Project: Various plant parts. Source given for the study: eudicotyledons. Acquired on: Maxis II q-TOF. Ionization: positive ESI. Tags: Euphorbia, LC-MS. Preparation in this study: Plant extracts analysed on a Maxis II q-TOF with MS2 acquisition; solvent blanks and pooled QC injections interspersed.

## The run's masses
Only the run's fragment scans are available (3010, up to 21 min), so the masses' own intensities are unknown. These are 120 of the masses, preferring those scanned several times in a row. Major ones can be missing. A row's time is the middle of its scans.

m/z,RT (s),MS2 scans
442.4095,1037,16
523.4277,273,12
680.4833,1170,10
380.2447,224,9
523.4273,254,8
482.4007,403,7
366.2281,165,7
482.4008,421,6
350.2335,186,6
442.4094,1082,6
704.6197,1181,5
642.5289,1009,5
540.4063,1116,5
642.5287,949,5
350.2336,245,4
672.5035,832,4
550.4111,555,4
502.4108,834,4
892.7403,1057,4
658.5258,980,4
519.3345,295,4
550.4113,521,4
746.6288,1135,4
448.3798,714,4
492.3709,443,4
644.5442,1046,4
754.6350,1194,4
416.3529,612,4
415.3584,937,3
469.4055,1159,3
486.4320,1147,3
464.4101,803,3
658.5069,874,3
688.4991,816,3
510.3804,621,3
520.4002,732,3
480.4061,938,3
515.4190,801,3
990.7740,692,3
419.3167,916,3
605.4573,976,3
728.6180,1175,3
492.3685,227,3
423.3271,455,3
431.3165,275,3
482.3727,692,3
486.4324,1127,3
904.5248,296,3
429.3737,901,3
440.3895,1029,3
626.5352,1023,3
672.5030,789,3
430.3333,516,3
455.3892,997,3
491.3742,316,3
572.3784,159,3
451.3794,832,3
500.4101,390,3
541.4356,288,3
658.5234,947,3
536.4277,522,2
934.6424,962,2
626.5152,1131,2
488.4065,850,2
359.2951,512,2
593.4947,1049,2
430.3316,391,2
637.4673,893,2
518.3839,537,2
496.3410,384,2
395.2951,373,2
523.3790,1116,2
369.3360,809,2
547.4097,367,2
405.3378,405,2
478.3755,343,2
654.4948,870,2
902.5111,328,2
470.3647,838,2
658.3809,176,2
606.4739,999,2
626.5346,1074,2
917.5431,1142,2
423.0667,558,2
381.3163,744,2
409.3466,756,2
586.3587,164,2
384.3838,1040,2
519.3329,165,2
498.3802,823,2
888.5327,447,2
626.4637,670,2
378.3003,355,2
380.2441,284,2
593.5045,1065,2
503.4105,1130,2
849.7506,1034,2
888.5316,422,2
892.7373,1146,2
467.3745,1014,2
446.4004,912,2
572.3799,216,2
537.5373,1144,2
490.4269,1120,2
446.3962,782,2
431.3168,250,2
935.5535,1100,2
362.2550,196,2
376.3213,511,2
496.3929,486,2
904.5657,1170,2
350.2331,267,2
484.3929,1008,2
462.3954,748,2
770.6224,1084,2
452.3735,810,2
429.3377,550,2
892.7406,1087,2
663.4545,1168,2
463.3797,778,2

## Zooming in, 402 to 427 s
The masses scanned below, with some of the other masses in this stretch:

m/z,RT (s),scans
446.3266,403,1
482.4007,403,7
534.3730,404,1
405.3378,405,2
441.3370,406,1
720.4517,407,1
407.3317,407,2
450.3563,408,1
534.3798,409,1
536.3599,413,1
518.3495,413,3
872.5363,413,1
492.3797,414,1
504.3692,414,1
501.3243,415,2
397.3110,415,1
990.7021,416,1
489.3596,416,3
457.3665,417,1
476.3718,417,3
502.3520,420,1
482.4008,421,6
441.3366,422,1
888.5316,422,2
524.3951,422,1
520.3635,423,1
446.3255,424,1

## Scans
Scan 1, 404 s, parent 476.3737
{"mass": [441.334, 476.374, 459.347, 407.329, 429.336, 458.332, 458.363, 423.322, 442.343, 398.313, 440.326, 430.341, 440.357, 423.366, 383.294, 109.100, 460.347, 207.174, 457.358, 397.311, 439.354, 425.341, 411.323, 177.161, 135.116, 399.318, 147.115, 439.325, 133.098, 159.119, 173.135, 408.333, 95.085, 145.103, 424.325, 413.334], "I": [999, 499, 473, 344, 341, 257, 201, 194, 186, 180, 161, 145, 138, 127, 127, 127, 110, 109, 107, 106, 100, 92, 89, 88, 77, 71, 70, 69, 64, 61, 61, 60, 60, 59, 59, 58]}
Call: Ion formula C29H50NO4+; adduct and structure open. Confidence 0.97.
Peaks: 95.085 C7H11+ | 109.100 C8H13+ | 207.174 C14H23O+ | 383.294 C26H39O2+ | 397.311 C27H41O2+ | 429.336 C28H45O3+ (CH5NO lost) | 440.326 C29H44O3+• | 441.334 C29H45O3+ (H2O + NH3 lost) | 442.343 C29H46O3+• | 458.363 C29H48NO3+ (H2O lost) | 459.347 C29H47O4+ (NH3 lost) | 476.374 C29H50NO4+ (precursor)

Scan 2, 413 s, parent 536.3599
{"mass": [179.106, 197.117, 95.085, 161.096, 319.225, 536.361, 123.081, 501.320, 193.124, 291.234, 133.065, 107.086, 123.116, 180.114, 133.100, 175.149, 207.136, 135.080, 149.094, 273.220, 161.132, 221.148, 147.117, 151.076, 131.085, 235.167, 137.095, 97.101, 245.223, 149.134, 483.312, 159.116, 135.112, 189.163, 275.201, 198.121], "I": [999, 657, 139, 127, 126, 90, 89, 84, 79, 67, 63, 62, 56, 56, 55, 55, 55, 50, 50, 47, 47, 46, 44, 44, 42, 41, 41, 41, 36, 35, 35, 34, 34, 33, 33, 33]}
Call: Best ion formula, uncertain: C30H50NO7+. Another ion of the same compound would help confirm this. Confidence 0.66.
Peaks: 95.085 C7H11+ | 97.101 C7H13+ | 107.086 C8H11+ | 123.081 C8H11O+ | 131.085 C10H11+ | 133.065 C9H9O+ | 135.080 C9H11O+ | 137.095 C9H13O+ | 151.076 C9H11O2+ | 161.096 C11H13O+ | 179.106 C11H15O2+ | 197.117 C11H17O3+ | 273.220 C19H29O+ | 319.225 C20H31O3+ | 501.320 C30H45O6+ (H2O + NH3 lost) | 536.361 C30H50NO7+ (precursor)

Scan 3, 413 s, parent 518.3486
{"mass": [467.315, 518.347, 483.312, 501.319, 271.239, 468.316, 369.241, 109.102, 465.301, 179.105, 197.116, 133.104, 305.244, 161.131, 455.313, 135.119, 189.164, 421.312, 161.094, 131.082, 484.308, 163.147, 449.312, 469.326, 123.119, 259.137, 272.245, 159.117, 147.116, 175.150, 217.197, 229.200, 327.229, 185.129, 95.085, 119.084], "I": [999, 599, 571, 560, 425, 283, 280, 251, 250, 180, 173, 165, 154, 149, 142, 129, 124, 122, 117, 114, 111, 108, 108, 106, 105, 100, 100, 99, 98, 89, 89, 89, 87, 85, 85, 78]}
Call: Best ion formula, uncertain: C30H48NO6+.

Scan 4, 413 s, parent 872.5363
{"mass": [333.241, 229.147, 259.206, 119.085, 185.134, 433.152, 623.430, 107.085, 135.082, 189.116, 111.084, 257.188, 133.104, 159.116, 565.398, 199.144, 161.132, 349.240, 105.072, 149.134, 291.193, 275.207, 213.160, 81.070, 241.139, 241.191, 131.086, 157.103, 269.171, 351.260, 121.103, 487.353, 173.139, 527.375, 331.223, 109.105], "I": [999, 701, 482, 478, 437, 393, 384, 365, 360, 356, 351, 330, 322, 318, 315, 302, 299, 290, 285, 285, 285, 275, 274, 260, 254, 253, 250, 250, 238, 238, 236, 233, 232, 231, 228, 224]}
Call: Low-mass fragments fit 173.139 C7H17N4O+, 159.116 C12H15+, 119.085 C9H11+, 107.085 C8H11+, 81.070 C6H9+. No formula scored well. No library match.

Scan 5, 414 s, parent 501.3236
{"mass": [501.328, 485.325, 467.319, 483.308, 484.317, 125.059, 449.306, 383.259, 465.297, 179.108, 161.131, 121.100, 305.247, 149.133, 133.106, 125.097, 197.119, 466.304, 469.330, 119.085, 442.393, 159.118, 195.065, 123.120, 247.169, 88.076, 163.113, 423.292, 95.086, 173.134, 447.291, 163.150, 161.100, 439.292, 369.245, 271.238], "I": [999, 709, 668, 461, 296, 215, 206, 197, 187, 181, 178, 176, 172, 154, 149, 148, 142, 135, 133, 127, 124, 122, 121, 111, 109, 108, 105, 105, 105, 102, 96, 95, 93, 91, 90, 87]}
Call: Losses from the precursor: 3 H2O to 447.291. Low-mass fragments fit 125.097 C8H13O+, 119.085 C9H11+, 95.086 C7H11+, 88.076 C4H10NO+. No formula scored well. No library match.

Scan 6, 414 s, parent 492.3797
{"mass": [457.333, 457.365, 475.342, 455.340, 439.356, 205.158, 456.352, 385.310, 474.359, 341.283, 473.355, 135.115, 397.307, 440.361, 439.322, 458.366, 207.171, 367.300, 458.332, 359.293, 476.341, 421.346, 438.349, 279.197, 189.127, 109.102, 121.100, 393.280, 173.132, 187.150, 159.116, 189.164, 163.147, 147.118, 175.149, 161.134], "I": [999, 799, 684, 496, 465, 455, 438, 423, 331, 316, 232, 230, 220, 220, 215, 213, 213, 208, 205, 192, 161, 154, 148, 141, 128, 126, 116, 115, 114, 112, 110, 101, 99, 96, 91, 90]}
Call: Losses from the precursor: 3 H2O to 438.349. Low-mass fragments fit 173.132 C13H17+, 159.116 C12H15+, 109.102 C8H13+. No formula scored well. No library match.

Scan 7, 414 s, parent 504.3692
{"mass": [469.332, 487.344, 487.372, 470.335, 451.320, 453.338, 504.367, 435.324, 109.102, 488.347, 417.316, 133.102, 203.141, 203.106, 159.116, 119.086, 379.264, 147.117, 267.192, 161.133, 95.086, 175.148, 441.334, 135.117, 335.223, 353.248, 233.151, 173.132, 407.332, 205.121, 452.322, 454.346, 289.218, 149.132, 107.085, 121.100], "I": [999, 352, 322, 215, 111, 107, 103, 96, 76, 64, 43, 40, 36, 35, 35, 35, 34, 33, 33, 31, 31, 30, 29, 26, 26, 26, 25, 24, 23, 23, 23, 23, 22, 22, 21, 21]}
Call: Likely formula C30H46O5 ([M+NH4]+, ion C30H50NO5+). Confidence 0.91.
Peaks: 109.102 C8H13+ | 451.320 C30H43O3+ (2 H2O + NH3 lost) | 469.332 C30H45O4+ (H2O + NH3 lost) | 487.344 C30H47O5+ (NH3 lost) | 504.367 C30H50NO5+ (precursor)

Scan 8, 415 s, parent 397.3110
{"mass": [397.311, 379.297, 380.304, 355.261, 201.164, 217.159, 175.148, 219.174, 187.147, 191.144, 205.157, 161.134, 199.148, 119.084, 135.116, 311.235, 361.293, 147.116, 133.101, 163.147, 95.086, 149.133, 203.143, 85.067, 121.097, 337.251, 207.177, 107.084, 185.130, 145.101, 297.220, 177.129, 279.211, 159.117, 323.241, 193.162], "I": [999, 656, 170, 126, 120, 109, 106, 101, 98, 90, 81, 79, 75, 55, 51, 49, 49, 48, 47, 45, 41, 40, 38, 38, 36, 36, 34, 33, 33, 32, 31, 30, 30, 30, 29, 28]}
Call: Ion formula C27H41O2+; adduct and structure open. Confidence 1.00.
Peaks: 95.086 C7H11+ | 145.101 C11H13+ | 159.117 C12H15+ | 187.147 C14H19+ | 199.148 C15H19+ | 201.164 C15H21+ | 203.143 C14H19O+ | 217.159 C15H21O+ | 219.174 C15H23O+ | 279.211 C21H27+ | 297.220 C21H29O+ | 311.235 C22H31O+ (C5H10O lost) | 337.251 C24H33O+ (C3H8O lost) | 355.261 C24H35O2+ (C3H6 lost) | 379.297 C27H39O+ (H2O lost) | 397.311 C27H41O2+ (precursor)

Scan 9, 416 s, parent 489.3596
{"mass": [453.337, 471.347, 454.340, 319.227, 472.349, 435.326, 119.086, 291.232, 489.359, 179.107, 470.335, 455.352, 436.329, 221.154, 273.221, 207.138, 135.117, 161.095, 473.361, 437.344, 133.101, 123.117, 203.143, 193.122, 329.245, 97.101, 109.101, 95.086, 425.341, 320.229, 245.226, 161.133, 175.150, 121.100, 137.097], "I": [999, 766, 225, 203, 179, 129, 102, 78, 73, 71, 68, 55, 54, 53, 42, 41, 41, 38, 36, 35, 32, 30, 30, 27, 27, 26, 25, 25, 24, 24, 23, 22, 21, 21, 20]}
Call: Ion formula C30H49O5+; adduct and structure open. Confidence 0.99.
Peaks: 119.086 C9H11+ | 179.107 C11H15O2+ | 207.138 C13H19O2+ | 221.154 C14H21O2+ | 273.221 C19H29O+ | 291.232 C19H31O2+ | 319.227 C20H31O3+ | 435.326 C30H43O2+ (3 H2O lost) | 453.337 C30H45O3+ (2 H2O lost) | 471.347 C30H47O4+ (H2O lost) | 489.359 C30H49O5+ (precursor)

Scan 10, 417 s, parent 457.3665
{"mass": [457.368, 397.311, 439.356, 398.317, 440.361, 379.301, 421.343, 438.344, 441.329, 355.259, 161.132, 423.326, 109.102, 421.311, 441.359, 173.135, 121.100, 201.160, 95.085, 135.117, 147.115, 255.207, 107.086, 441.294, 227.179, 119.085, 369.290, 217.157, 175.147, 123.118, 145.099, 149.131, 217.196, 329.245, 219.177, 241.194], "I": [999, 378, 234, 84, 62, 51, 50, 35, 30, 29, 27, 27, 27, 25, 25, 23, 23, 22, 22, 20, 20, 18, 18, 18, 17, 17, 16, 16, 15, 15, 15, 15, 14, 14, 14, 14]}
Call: Ion formula C30H49O3+; adduct and structure open. Confidence 0.95.
Peaks: 95.085 C7H11+ | 107.086 C8H11+ | 119.085 C9H11+ | 227.179 C17H23+ | 379.301 C27H39O+ | 397.311 C27H41O2+ (C3H8O lost) | 423.326 C29H43O2+ | 439.356 C30H47O2+ (H2O lost) | 457.368 C30H49O3+ (precursor)

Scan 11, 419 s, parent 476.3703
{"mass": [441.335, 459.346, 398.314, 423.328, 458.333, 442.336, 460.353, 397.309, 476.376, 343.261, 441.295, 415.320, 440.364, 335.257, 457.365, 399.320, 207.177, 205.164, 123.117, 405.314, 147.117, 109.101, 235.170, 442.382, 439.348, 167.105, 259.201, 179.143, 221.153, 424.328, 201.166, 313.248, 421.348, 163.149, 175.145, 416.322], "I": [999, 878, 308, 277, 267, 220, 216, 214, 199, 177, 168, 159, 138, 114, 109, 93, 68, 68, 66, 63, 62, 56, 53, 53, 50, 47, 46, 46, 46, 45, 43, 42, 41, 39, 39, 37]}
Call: Likely formula C29H46O4 ([M+NH4]+, ion C29H50NO4+). Confidence 0.89.
Peaks: 109.101 C8H13+ | 179.143 C12H19O+ | 221.153 C14H21O2+ | 235.170 C15H23O2+ | 335.257 C21H35O3+ | 397.309 C27H41O2+ | 405.314 C29H41O+ | 415.320 C27H43O3+ (C2H7NO lost) | 441.335 C29H45O3+ (H2O + NH3 lost) | 459.346 C29H47O4+ (NH3 lost) | 460.353 C29H48O4+• | 476.376 C29H50NO4+ (precursor)

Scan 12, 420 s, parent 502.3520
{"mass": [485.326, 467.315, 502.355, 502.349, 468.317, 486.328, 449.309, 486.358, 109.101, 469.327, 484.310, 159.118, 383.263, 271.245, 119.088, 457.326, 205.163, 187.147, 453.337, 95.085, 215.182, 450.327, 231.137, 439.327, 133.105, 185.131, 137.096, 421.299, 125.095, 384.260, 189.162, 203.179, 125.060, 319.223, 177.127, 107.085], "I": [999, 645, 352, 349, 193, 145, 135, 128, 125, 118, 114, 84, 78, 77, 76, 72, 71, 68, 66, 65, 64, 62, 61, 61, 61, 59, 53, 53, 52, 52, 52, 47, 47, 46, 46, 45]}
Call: Best ion formula, uncertain: C30H48NO5+. Confidence 0.90.
Peaks: 95.085 C7H11+ | 107.085 C8H11+ | 109.101 C8H13+ | 125.060 C7H9O2+ | 125.095 C8H13O+ | 137.096 C9H13O+ | 177.127 C12H17O+ | 187.147 C14H19+ | 203.179 C15H23+ | 231.137 C15H19O2+ | 467.315 C30H43O4+ (H2O + NH3 lost) | 485.326 C30H45O5+ (NH3 lost) | 502.349 C30H48NO5+ (precursor) | 502.355 C30H48NO5+ (precursor)

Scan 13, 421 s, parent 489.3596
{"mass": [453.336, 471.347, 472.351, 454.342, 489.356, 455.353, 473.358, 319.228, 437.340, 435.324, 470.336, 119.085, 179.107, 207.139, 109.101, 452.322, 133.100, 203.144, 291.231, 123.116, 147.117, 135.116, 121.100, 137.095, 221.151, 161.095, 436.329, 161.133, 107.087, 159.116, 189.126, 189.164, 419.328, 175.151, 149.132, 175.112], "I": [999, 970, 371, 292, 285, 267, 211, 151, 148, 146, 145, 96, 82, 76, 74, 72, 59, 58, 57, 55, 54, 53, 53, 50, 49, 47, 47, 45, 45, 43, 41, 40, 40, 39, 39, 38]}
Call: Ion formula C30H49O5+; adduct and structure open. Confidence 0.99.
Peaks: 109.101 C8H13+ | 119.085 C9H11+ | 159.116 C12H15+ | 161.095 C11H13O+ | 179.107 C11H15O2+ | 189.164 C14H21+ | 207.139 C13H19O2+ | 291.231 C19H31O2+ | 319.228 C20H31O3+ | 435.324 C30H43O2+ (3 H2O lost) | 453.336 C30H45O3+ (2 H2O lost) | 471.347 C30H47O4+ (H2O lost) | 489.356 C30H49O5+ (precursor)

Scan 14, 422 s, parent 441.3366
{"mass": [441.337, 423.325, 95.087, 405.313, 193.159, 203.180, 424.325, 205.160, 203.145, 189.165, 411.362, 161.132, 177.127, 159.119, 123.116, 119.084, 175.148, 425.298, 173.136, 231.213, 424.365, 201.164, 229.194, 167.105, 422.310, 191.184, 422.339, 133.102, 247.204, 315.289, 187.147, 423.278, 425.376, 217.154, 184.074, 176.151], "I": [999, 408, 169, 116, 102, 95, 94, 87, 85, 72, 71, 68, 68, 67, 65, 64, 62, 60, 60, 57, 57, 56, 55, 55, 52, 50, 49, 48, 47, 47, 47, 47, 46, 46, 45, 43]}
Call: Ion formula C29H45O3+; adduct and structure open.

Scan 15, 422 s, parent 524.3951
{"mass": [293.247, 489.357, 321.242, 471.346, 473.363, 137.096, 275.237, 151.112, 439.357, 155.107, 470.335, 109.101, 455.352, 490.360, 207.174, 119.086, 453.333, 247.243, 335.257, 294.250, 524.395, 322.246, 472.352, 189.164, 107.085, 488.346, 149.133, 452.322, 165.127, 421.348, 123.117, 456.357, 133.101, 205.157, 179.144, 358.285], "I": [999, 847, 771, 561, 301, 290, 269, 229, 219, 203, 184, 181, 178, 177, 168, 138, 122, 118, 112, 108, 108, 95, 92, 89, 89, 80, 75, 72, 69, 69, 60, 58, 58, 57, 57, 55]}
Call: Likely formula C30H50O6 ([M+NH4]+, ion C30H54NO6+). Confidence 0.88.
Peaks: 107.085 C8H11+ | 109.101 C8H13+ | 119.086 C9H11+ | 137.096 C9H13O+ | 151.112 C10H15O+ | 155.107 C9H15O2+ | 165.127 C11H17O+ | 189.164 C14H21+ | 207.174 C14H23O+ | 247.243 C18H31+ | 275.237 C19H31O+ | 293.247 C19H33O2+ | 321.242 C20H33O3+ | 335.257 C21H35O3+ | 471.346 C30H47O4+ (2 H2O + NH3 lost) | 489.357 C30H49O5+ (H2O + NH3 lost) | 524.395 C30H54NO6+ (precursor)

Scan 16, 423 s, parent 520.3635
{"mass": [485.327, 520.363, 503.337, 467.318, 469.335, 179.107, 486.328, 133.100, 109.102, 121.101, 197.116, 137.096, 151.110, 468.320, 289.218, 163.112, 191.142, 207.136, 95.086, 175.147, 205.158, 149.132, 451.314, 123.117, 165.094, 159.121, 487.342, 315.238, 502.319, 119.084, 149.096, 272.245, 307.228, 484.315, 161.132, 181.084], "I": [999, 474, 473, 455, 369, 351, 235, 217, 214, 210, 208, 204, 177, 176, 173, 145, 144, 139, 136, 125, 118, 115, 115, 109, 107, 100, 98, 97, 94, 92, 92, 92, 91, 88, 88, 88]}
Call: Best ion formula, uncertain: C30H50NO6+. Another ion of the same compound would help confirm this. Confidence 0.84.
Peaks: 95.086 C7H11+ | 137.096 C9H13O+ | 149.096 C10H13O+ | 163.112 C11H15O+ | 179.107 C11H15O2+ | 191.142 C13H19O+ | 197.116 C11H17O3+ | 205.158 C14H21O+ | 485.327 C30H45O5+ (H2O + NH3 lost) | 503.337 C30H47O6+ (NH3 lost) | 520.363 C30H50NO6+ (precursor)

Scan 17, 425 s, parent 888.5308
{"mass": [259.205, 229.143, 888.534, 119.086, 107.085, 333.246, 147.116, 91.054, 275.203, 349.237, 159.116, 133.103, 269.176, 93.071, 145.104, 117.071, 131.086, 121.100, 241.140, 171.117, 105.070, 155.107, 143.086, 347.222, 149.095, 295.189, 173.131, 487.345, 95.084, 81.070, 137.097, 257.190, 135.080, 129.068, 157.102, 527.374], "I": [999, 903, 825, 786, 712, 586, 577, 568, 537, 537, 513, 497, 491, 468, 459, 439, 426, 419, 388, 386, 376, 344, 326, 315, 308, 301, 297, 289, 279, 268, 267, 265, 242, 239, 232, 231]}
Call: Low-mass fragments fit 171.117 C13H15+, 159.116 C12H15+, 157.102 C12H13+, 155.107 C9H15O2+, 143.086 C11H11+, 135.080 C9H11O+, 131.086 C10H11+, 119.086 C9H11+, 117.071 C9H9+, 107.085 C8H11+, 105.070 C8H9+, 91.054 C7H7+, 81.070 C6H9+. Often a marker: 91.054 (benzyl or tropylium); isomers are possible. No formula scored well. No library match. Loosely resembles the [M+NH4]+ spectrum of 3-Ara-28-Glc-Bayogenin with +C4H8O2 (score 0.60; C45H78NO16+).

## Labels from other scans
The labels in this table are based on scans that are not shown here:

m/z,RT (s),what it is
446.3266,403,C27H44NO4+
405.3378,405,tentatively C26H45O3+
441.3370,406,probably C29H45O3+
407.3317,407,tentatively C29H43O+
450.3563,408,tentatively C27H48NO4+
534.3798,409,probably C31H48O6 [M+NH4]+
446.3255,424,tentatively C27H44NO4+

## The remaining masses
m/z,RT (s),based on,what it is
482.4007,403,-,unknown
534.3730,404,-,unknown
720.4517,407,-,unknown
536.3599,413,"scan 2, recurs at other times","tentatively C30H50NO7+ (perhaps background, or a peak's tail)"
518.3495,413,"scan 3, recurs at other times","tentatively C30H48NO6+ (perhaps background, or a peak's tail)"
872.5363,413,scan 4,unknown
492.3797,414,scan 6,unknown
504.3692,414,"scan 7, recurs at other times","probably C30H46O5 [M+NH4]+ (perhaps background, or a peak's tail)"
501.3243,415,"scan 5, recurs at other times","unknown (perhaps background, or a peak's tail)"
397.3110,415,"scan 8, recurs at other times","C27H41O2+ (perhaps background, or a peak's tail)"
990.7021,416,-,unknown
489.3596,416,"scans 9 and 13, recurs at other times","C30H49O5+ (perhaps background, or a peak's tail)"
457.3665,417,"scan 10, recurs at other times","C30H49O3+ (perhaps background, or a peak's tail)"
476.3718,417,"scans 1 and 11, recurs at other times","probably C29H46O4 [M+NH4]+ (perhaps background, or a peak's tail)"
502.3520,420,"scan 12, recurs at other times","tentatively C30H48NO5+ (perhaps background, or a peak's tail)"
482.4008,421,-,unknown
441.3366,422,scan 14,probably C29H45O3+
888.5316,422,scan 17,unknown
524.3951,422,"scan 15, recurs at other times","probably C30H50O6 [M+NH4]+ (perhaps background, or a peak's tail)"
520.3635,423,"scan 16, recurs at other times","tentatively C30H50NO6+ (perhaps background, or a peak's tail)"